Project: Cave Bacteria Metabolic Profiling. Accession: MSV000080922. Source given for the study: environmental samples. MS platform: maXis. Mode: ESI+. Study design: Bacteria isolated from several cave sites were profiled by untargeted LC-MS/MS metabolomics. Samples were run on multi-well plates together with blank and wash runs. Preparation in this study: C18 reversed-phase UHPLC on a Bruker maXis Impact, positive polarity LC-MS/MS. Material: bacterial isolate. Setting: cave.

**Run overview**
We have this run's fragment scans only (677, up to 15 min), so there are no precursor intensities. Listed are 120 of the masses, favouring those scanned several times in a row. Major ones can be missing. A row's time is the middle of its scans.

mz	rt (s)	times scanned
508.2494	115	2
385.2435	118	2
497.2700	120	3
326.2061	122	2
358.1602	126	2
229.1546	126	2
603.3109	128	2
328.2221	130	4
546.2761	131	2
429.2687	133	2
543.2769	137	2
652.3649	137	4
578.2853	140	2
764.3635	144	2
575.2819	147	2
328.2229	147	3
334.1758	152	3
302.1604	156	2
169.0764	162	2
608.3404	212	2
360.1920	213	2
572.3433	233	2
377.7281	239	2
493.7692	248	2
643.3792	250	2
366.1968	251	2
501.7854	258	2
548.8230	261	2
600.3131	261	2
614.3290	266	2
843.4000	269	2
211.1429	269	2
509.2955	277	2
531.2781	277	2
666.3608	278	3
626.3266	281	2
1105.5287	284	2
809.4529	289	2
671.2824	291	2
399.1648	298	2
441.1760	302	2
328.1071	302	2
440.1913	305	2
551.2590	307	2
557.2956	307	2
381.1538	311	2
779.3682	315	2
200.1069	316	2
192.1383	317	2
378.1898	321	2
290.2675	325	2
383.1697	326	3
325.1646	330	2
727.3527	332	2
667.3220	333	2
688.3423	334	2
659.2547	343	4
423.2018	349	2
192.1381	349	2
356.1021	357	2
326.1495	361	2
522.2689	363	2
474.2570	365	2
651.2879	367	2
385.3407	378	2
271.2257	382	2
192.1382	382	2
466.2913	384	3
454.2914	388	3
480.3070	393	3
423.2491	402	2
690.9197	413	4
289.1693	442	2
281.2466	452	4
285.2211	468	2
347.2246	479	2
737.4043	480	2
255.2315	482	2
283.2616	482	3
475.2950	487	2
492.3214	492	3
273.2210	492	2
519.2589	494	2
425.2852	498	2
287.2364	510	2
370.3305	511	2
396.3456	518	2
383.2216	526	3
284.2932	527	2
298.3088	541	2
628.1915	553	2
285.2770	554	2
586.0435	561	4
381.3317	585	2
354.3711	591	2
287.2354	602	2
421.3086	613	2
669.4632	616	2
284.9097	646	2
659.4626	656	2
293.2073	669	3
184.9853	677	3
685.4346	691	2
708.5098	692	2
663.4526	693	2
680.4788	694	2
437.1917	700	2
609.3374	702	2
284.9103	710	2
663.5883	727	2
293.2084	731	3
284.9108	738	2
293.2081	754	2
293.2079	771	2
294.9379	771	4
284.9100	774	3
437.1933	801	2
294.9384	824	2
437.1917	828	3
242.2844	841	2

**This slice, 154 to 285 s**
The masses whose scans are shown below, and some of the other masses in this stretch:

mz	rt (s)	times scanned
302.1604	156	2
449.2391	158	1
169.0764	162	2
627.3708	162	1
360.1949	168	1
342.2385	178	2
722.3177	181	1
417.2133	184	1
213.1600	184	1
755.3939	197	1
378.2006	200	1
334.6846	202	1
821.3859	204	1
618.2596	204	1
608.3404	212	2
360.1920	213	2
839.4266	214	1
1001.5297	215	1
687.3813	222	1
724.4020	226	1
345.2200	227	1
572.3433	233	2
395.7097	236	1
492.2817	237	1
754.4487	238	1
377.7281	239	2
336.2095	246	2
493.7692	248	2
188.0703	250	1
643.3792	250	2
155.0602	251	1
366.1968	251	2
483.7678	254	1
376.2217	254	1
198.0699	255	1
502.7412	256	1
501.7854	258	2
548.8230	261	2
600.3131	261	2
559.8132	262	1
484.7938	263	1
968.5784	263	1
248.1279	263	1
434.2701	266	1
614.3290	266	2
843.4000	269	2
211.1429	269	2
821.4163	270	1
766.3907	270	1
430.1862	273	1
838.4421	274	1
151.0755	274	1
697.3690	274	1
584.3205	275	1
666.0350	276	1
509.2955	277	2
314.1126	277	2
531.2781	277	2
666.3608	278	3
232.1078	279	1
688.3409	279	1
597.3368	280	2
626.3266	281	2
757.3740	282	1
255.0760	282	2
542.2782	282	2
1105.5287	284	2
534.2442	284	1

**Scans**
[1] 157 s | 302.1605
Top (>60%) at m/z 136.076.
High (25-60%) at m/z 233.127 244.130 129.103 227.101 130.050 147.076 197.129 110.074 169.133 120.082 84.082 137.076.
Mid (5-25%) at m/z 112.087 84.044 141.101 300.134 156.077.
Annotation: Low-mass fragments fit 84.082 C5H10N+. Often a marker: 84.082 (lysine or pipecolate immonium); isomers are possible. No formula scored well. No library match.

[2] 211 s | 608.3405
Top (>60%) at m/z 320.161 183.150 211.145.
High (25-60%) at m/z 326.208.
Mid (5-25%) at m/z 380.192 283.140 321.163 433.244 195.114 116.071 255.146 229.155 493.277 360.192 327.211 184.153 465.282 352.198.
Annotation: Ion C28H46N7O8+, likely [M+H]+ of C28H45N7O8; structure open.
Peaks:
116.071 C5H10NO2+
183.150 C10H19N2O+
195.114 C10H15N2O2+
211.145 C11H19N2O2+
229.155 C11H21N2O3+

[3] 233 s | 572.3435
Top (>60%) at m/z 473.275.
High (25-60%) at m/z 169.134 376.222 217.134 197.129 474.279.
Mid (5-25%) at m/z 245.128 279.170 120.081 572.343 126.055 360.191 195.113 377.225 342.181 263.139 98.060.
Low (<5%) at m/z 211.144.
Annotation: Tentatively CC(C)CC(NC(=O)C(Cc1ccccc1)NC(=O)C1CCCN1C(=O)C1CCCN1C(=O)C(N)C(C)C)C(=O)O or a related isomer (C30H45N5O6, [M+H]+). Likely class: Polypeptides.
Peaks:
98.060 C5H8NO+
120.081 C8H10N+
126.055 C6H8NO2+
169.134 C9H17N2O+
195.113 C10H15N2O2+
197.129 C10H17N2O2+
211.144 C11H19N2O2+
217.134 C13H17N2O+
245.128 C14H17N2O2+
263.139 C14H19N2O3+
279.170 C15H23N2O3+
473.275 C25H37N4O5+ (loss of C5H9NO)
572.343 C30H46N5O6+ (precursor)

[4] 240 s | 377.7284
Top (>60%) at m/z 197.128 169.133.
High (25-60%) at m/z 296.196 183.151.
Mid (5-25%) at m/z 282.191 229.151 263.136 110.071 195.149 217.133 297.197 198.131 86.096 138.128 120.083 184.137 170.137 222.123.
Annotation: Low-mass fragments fit 86.096 C5H12N+. No formula scored well. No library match.

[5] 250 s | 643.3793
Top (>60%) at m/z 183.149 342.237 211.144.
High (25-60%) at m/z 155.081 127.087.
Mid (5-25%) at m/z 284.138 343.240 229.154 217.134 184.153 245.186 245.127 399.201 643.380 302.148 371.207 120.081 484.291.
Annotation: Ion C33H51N6O7+, likely [M+H]+ of C33H50N6O7; structure open.
Peaks:
120.081 C8H10N+
127.087 C6H11N2O+
155.081 C7H11N2O2+
183.149 C10H19N2O+
211.144 C11H19N2O2+
217.134 C13H17N2O+
229.154 C11H21N2O3+
245.186 C12H25N2O3+
643.380 C33H51N6O7+ (precursor)
Structure candidates for C33H50N6O7 [M+H]+, most likely first:
9% CCC(C)C(NC(=O)C(NC(=O)C1CCCN1C(=O)C(Cc1ccccc1)NC(=O)C1CCCN1C(=O)CN)C(C)CC)C(=O)O
3% CCC(C)C(NC(=O)C1CCCN1C(=O)C(Cc1ccccc1)NC(=O)C1CCCN1C(=O)CN)C(=O)NC(CC(C)C)C(=O)O
88% something else

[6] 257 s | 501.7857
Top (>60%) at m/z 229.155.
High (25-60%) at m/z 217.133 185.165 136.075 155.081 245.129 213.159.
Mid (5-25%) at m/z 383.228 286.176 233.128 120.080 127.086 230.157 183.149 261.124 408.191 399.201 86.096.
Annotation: Low-mass fragments fit 86.096 C5H12N+. No formula scored well. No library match.

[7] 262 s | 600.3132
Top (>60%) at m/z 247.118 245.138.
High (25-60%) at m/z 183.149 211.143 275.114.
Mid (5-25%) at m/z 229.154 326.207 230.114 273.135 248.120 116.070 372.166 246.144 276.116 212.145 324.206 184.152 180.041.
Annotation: Best ion formula, uncertain: C29H42N7O7+.
Peaks:
116.070 C5H10NO2+
180.041 C7H6N3O3+
183.149 C10H19N2O+
211.143 C11H19N2O2+
229.154 C11H21N2O3+

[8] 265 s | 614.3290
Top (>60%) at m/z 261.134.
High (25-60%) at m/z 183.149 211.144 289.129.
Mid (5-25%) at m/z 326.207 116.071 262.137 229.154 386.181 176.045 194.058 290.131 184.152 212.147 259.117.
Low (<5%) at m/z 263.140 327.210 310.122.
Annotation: Best ion formula, uncertain: C30H44N7O7+.
Peaks:
116.071 C5H10NO2+
176.045 C8H6N3O2+
183.149 C10H19N2O+
211.144 C11H19N2O2+
229.154 C11H21N2O3+

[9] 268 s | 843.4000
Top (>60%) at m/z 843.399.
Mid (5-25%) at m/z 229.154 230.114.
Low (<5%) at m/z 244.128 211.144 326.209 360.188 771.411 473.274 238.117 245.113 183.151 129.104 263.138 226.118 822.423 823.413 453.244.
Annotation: Ion C41H56N8NaO10+, likely [M+Na]+ of C41H56N8O10; structure open. Another ion of the same compound would help confirm this.
Peaks:
129.104 C6H13N2O+
183.151 C10H19N2O+
843.399 C41H56N8NaO10+ (precursor)

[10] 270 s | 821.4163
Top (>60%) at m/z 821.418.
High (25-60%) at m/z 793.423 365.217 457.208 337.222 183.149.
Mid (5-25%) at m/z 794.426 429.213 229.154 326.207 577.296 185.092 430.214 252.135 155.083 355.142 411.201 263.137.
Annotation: Comes out with scan 9, and together they fit one molecule, C41H56N8O10, as [M+Na]+ there and [M+H]+ here. The ion is then C41H57N8O10+.
Peaks:
155.083 C7H11N2O2+
183.149 C10H19N2O+
185.092 C8H13N2O3+
252.135 C12H18N3O3+
793.423 C40H57N8O9+ (loss of CO)
821.418 C41H57N8O10+ (precursor)

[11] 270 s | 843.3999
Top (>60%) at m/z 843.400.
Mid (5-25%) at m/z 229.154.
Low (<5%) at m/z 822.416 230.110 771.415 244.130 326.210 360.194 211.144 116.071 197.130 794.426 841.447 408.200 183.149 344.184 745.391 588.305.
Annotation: Ion C41H56N8NaO10+, likely [M+Na]+ of C41H56N8O10; structure open. Another ion of the same compound would help confirm this.
Peaks:
116.071 C5H10NO2+
843.400 C41H56N8NaO10+ (precursor)

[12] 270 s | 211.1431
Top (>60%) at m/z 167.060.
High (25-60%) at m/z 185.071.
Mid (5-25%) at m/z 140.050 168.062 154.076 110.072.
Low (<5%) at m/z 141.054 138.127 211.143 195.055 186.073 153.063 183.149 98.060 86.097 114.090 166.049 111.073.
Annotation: Composition C11H19N2O2+; not identified further. Some main peaks are unassigned, so the spectrum may be mixed.

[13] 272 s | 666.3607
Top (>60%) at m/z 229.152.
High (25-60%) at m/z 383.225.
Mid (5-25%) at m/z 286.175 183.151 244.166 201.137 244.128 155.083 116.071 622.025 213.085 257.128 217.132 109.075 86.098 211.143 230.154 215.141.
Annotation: Ion C34H48N7O7+, likely [M+H]+ of C34H47N7O7; structure open. This scan alone may not settle the call.
Peaks:
86.098 C5H12N+
109.075 C6H9N2+
116.071 C5H10NO2+
155.083 C7H11N2O2+
183.151 C10H19N2O+
211.143 C11H19N2O2+
229.152 C11H21N2O3+
244.166 C11H22N3O3+

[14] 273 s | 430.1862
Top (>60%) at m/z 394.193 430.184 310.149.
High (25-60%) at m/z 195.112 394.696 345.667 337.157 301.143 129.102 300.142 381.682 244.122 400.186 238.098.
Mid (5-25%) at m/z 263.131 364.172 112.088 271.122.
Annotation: Losses from the precursor: C5H7NO3 to 301.143. No formula scored well. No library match.

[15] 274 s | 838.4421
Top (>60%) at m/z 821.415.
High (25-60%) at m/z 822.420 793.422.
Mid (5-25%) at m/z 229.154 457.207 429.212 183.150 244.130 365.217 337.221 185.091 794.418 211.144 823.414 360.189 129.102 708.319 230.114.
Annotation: Comes out with scan 9, and together they fit one molecule, C41H56N8O10, as [M+Na]+ there and [M+NH4]+ here. Going by this scan only: Losses from the precursor: NH3 to 821.415, CH3NO to 793.422. No formula scored well. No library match.

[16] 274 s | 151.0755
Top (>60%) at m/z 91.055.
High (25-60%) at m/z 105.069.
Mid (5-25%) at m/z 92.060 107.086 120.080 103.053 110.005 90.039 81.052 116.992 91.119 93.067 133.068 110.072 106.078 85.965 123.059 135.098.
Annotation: Losses from the precursor: CO2 to 107.086, C2H4O2 to 91.055. Candidate ion formulas, none certain: C9H11O2+ 0.91. If right, neutral C9H10O2, [M+H]+. Assuming C9H11O2+: assigned product ions: 107.086 C8H11+, 105.069 C8H9+, 103.053 C8H7+, 91.055 C7H7+. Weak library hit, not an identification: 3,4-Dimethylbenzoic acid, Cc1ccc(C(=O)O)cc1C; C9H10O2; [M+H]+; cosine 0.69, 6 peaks.

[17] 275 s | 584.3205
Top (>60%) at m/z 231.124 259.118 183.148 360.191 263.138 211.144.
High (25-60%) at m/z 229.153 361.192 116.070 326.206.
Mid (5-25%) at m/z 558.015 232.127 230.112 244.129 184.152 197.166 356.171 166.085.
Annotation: Low-mass fragments fit 116.070 C5H10NO2+. No formula scored well. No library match.

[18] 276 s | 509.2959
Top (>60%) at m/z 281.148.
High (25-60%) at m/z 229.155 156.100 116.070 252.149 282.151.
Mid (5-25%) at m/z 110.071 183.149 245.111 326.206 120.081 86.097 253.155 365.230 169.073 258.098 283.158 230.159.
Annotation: Ion C25H41N4O7+, likely [M+H]+ of C25H40N4O7; structure open. Likely class: Polypeptides. This scan alone may not settle the call.
Peaks:
86.097 C5H12N+
110.071 C5H8N3+
116.070 C5H10NO2+
120.081 C8H10N+
183.149 C10H19N2O+
229.155 C11H21N2O3+
252.149 C16H18N3+
253.155 C13H21N2O3+
258.098 C11H16NO6+
326.206 C16H28N3O4+

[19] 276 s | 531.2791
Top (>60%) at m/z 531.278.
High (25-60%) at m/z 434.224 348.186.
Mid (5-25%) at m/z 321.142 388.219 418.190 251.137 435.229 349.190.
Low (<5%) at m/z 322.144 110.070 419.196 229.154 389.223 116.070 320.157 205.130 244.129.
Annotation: Appears at about the same time as scan 18, and the two masses fit one molecule, C25H40N4O7, as [M+H]+ there and [M+Na]+ here. That would make the ion C25H40N4NaO7+.
Peaks:
116.070 C5H10NO2+
434.224 C20H33N3NaO6+ (loss of C5H7NO)
531.278 C25H40N4NaO7+ (precursor)

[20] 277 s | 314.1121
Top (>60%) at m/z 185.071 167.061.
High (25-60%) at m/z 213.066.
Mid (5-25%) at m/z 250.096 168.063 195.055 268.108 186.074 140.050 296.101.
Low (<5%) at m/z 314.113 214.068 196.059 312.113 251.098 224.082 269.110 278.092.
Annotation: [M+H]+ of C16H15N3O4; best candidate, uncertain: CC(O)C(NC(=O)c1cc2c(cn1)[nH]c1ccccc12)C(=O)O.
Peaks:
140.050 C10H6N+
167.061 C11H7N2+
185.071 C11H9N2O+
195.055 C12H7N2O+
213.066 C12H9N2O2+
250.096 C15H12N3O+ (loss of CH2O2 + H2O)
268.108 C15H14N3O2+ (loss of CH2O2)
296.101 C16H14N3O3+ (loss of H2O)
314.113 C16H16N3O4+ (precursor)
Structure candidates for C16H15N3O4 [M+H]+, most likely first:
61% CC(O)C(NC(=O)c1cc2c(cn1)[nH]c1ccccc12)C(=O)O
4% CC(O)C(NC(=O)c1nccc2c1[nH]c1ccccc12)C(=O)O (in silico)
35% something else

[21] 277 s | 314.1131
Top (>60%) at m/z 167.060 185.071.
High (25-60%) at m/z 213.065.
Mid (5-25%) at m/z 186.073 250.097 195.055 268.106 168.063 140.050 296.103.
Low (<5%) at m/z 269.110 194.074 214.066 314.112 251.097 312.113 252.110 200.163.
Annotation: [M+H]+ of C16H15N3O4; best candidate, uncertain: CC(O)C(NC(=O)c1cc2c(cn1)[nH]c1ccccc12)C(=O)O.
Peaks:
140.050 C10H6N+
167.060 C11H7N2+
185.071 C11H9N2O+
195.055 C12H7N2O+
213.065 C12H9N2O2+
250.097 C15H12N3O+ (loss of CH2O2 + H2O)
268.106 C15H14N3O2+ (loss of CH2O2)
296.103 C16H14N3O3+ (loss of H2O)
314.112 C16H16N3O4+ (precursor)
Structure candidates for C16H15N3O4 [M+H]+, most likely first:
61% CC(O)C(NC(=O)c1cc2c(cn1)[nH]c1ccccc12)C(=O)O
4% CC(O)C(NC(=O)c1nccc2c1[nH]c1ccccc12)C(=O)O (in silico)
35% something else

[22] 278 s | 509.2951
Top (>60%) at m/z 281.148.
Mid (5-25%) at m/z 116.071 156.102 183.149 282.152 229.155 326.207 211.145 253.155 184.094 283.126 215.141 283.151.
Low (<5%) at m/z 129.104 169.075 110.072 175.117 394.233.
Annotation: Ion C25H41N4O7+, likely [M+H]+ of C25H40N4O7; structure open.
Peaks:
110.072 C5H8N3+
116.071 C5H10NO2+
129.104 C6H13N2O+
156.102 C8H14NO2+
169.075 C11H9N2+
183.149 C10H19N2O+
184.094 C4H14N3O5+
211.145 C11H19N2O2+
229.155 C11H21N2O3+
253.155 C13H21N2O3+
326.207 C16H28N3O4+

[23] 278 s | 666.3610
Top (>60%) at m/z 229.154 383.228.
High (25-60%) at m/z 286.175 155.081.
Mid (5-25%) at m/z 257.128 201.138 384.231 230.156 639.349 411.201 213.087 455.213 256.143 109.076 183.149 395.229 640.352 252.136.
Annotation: Ion C34H48N7O7+, likely [M+H]+ of C34H47N7O7; structure open.
Peaks:
109.076 C6H9N2+
155.081 C7H11N2O2+
183.149 C10H19N2O+
201.138 C13H17N2+
229.154 C11H21N2O3+
257.128 C15H17N2O2+
639.349 C33H47N6O7+ (loss of HCN)

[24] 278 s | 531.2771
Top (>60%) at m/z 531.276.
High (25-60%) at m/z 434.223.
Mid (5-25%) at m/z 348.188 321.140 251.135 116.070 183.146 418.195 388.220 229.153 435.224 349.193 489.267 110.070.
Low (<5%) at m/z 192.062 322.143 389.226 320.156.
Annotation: Comes out with scan 18, and the two masses fit one molecule, C25H40N4O7, as [M+H]+ there and [M+Na]+ here. The ion is then C25H40N4NaO7+.
Peaks:
116.070 C5H10NO2+
183.146 C8H20N2NaO+
320.156 C14H23N3NaO4+
348.188 C16H27N3NaO4+
489.267 C23H38N4NaO6+ (loss of C2H2O)
531.276 C25H40N4NaO7+ (precursor)

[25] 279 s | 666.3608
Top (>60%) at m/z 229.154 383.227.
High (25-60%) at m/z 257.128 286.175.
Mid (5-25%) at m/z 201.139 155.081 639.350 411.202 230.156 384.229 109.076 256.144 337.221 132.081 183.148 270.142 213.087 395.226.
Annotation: Ion C34H48N7O7+, likely [M+H]+ of C34H47N7O7; structure open.
Peaks:
109.076 C6H9N2+
132.081 C9H10N+
155.081 C7H11N2O2+
183.148 C10H19N2O+
201.139 C13H17N2+
229.154 C11H21N2O3+
256.144 C15H18N3O+
639.350 C33H47N6O7+ (loss of HCN)

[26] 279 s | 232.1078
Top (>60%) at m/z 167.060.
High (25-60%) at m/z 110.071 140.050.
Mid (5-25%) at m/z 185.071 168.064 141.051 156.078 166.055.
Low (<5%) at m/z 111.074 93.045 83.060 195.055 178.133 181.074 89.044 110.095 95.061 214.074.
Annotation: Candidate ion formulas, none certain: C12H14N3O2+ 0.74. If right, neutral C12H13N3O2, [M+H]+. Assuming C12H14N3O2+: peaks explained: 185.071 C11H9N2O+, 167.060 C11H7N2+, 156.078 C6H10N3O2+, 140.050 C10H6N+, 110.071 C5H8N3+, 93.045 C5H5N2+. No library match.

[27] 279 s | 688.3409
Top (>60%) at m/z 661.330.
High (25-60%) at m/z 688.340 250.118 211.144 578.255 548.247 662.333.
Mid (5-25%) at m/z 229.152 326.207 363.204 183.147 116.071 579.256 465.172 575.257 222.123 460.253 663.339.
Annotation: Comes out with scan 13, and together they fit one molecule, C34H47N7O7, as [M+H]+ there and [M+Na]+ here. That would make the ion C34H47N7NaO7+.
Peaks:
116.071 C5H10NO2+
183.147 C8H20N2NaO+
661.330 C33H46N6NaO7+ (loss of HCN)
688.340 C34H47N7NaO7+ (precursor)

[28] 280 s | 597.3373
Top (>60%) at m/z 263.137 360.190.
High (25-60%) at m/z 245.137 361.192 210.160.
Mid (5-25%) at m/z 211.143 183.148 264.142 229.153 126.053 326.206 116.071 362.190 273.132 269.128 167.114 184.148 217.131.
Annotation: Low-mass fragments fit 116.071 C5H10NO2+. No formula scored well. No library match.

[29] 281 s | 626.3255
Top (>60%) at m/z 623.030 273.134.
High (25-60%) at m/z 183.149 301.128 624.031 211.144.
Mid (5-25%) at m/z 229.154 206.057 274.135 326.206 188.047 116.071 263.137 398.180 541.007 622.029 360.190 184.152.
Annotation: Ion C31H44N7O7+, likely [M+H]+ of C31H43N7O7; structure open.
Peaks:
116.071 C5H10NO2+
183.149 C10H19N2O+
188.047 C9H6N3O2+
206.057 C9H8N3O3+
211.144 C11H19N2O2+
229.154 C11H21N2O3+

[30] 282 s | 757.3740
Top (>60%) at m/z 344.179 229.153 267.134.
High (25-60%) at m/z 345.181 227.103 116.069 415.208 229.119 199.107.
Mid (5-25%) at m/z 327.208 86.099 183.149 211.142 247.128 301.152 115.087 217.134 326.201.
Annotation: Low-mass fragments fit 115.087 C5H11N2O+. Candidate ion formulas, none certain: C44H49N6O6+ 0.31; C32H53N8O13+ 0.13. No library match.

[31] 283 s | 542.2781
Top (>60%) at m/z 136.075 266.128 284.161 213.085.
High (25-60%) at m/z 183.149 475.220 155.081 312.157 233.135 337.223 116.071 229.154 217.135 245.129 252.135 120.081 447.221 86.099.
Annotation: Candidate ion formulas, none certain: C31H41KN3O3+ 0.58. If right, neutral C31H41N3O3, [M+K]+. Assuming C31H41KN3O3+: assigned ions: 475.220 C30H32KN2O+, 447.221 C29H32KN2+, 337.223 C17H34KN2O2+, 312.157 C19H22NO3+, 284.161 C13H27KNO3+, 233.135 C18H17+, 229.154 C11H21N2O3+, 183.149 C10H19N2O+, 155.081 C7H11N2O2+, 136.075 C8H10NO+, 120.081 C8H10N+, 116.071 C5H10NO2+. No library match.

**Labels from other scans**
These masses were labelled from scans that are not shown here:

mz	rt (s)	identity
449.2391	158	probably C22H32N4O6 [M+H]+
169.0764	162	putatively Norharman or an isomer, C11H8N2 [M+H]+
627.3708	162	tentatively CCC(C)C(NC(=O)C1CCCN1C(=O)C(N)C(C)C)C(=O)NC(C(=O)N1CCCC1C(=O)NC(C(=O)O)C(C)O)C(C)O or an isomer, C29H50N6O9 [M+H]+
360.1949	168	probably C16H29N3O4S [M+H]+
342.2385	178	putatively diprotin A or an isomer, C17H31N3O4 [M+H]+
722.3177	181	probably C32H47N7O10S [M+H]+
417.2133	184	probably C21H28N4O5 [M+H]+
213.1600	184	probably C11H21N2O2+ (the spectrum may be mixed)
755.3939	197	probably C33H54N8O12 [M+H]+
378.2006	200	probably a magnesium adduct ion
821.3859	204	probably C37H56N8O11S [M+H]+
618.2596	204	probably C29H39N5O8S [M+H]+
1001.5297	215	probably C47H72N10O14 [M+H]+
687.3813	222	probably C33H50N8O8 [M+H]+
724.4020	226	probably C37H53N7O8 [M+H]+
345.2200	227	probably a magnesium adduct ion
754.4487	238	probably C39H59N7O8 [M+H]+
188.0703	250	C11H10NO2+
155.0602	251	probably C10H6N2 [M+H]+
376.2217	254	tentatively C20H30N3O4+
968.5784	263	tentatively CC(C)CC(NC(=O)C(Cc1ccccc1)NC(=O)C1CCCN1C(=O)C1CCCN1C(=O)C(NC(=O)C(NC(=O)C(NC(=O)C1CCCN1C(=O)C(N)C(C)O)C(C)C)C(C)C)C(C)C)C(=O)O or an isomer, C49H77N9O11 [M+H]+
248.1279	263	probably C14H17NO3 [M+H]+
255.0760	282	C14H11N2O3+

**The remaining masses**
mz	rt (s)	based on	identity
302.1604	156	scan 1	unknown
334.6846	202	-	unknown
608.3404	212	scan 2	probably C28H45N7O8 [M+H]+
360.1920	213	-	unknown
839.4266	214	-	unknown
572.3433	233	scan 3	tentatively CC(C)CC(NC(=O)C(Cc1ccccc1)NC(=O)C1CCCN1C(=O)C1CCCN1C(=O)C(N)C(C)C)C(=O)O or an isomer, C30H45N5O6 [M+H]+
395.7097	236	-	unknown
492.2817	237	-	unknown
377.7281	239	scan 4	unknown
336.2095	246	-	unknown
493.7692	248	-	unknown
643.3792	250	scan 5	probably C33H50N6O7 [M+H]+
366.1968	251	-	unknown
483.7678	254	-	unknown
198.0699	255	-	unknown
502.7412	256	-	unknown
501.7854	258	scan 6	unknown
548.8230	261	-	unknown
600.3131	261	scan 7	tentatively C29H42N7O7+
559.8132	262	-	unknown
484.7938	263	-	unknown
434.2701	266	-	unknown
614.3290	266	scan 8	tentatively C30H44N7O7+
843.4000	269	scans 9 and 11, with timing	probably [M+Na]+ of the molecule that gives 821.4163 (C41H56N8O10)
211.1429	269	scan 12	probably C11H19N2O2+ (the spectrum may be mixed)
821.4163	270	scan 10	probably C41H56N8O10 [M+H]+
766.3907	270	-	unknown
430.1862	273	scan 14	unknown
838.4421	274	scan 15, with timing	probably [M+NH4]+ of the molecule that gives 821.4163 (C41H56N8O10)
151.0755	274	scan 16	unknown
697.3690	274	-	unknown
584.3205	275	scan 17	unknown
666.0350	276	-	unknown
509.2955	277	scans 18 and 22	probably C25H40N4O7 [M+H]+
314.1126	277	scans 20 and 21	tentatively CC(O)C(NC(=O)c1cc2c(cn1)[nH]c1ccccc12)C(=O)O, C16H15N3O4 [M+H]+
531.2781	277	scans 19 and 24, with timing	probably [M+Na]+ of the molecule that gives 509.2955 (C25H40N4O7)
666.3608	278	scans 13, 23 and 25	probably C34H47N7O7 [M+H]+
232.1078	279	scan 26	unknown
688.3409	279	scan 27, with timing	probably [M+Na]+ of the molecule that gives 666.3608 (C34H47N7O7)
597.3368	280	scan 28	unknown
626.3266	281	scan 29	probably C31H43N7O7 [M+H]+
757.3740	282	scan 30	unknown
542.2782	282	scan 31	unknown
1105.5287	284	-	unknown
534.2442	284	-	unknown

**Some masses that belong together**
- At 270 s, 3 masses probably come from one molecule, C41H56N8O10: 821.4163 [M+H]+, 843.4000 [M+Na]+ and 838.4421 [M+NH4]+.
- At 277 s, 2 masses probably come from one molecule, C25H40N4O7: 509.2955 [M+H]+ and 531.2781 [M+Na]+.
- At 278 s, 2 masses probably come from one molecule, C34H47N7O7: 666.3608 [M+H]+ and 688.3409 [M+Na]+.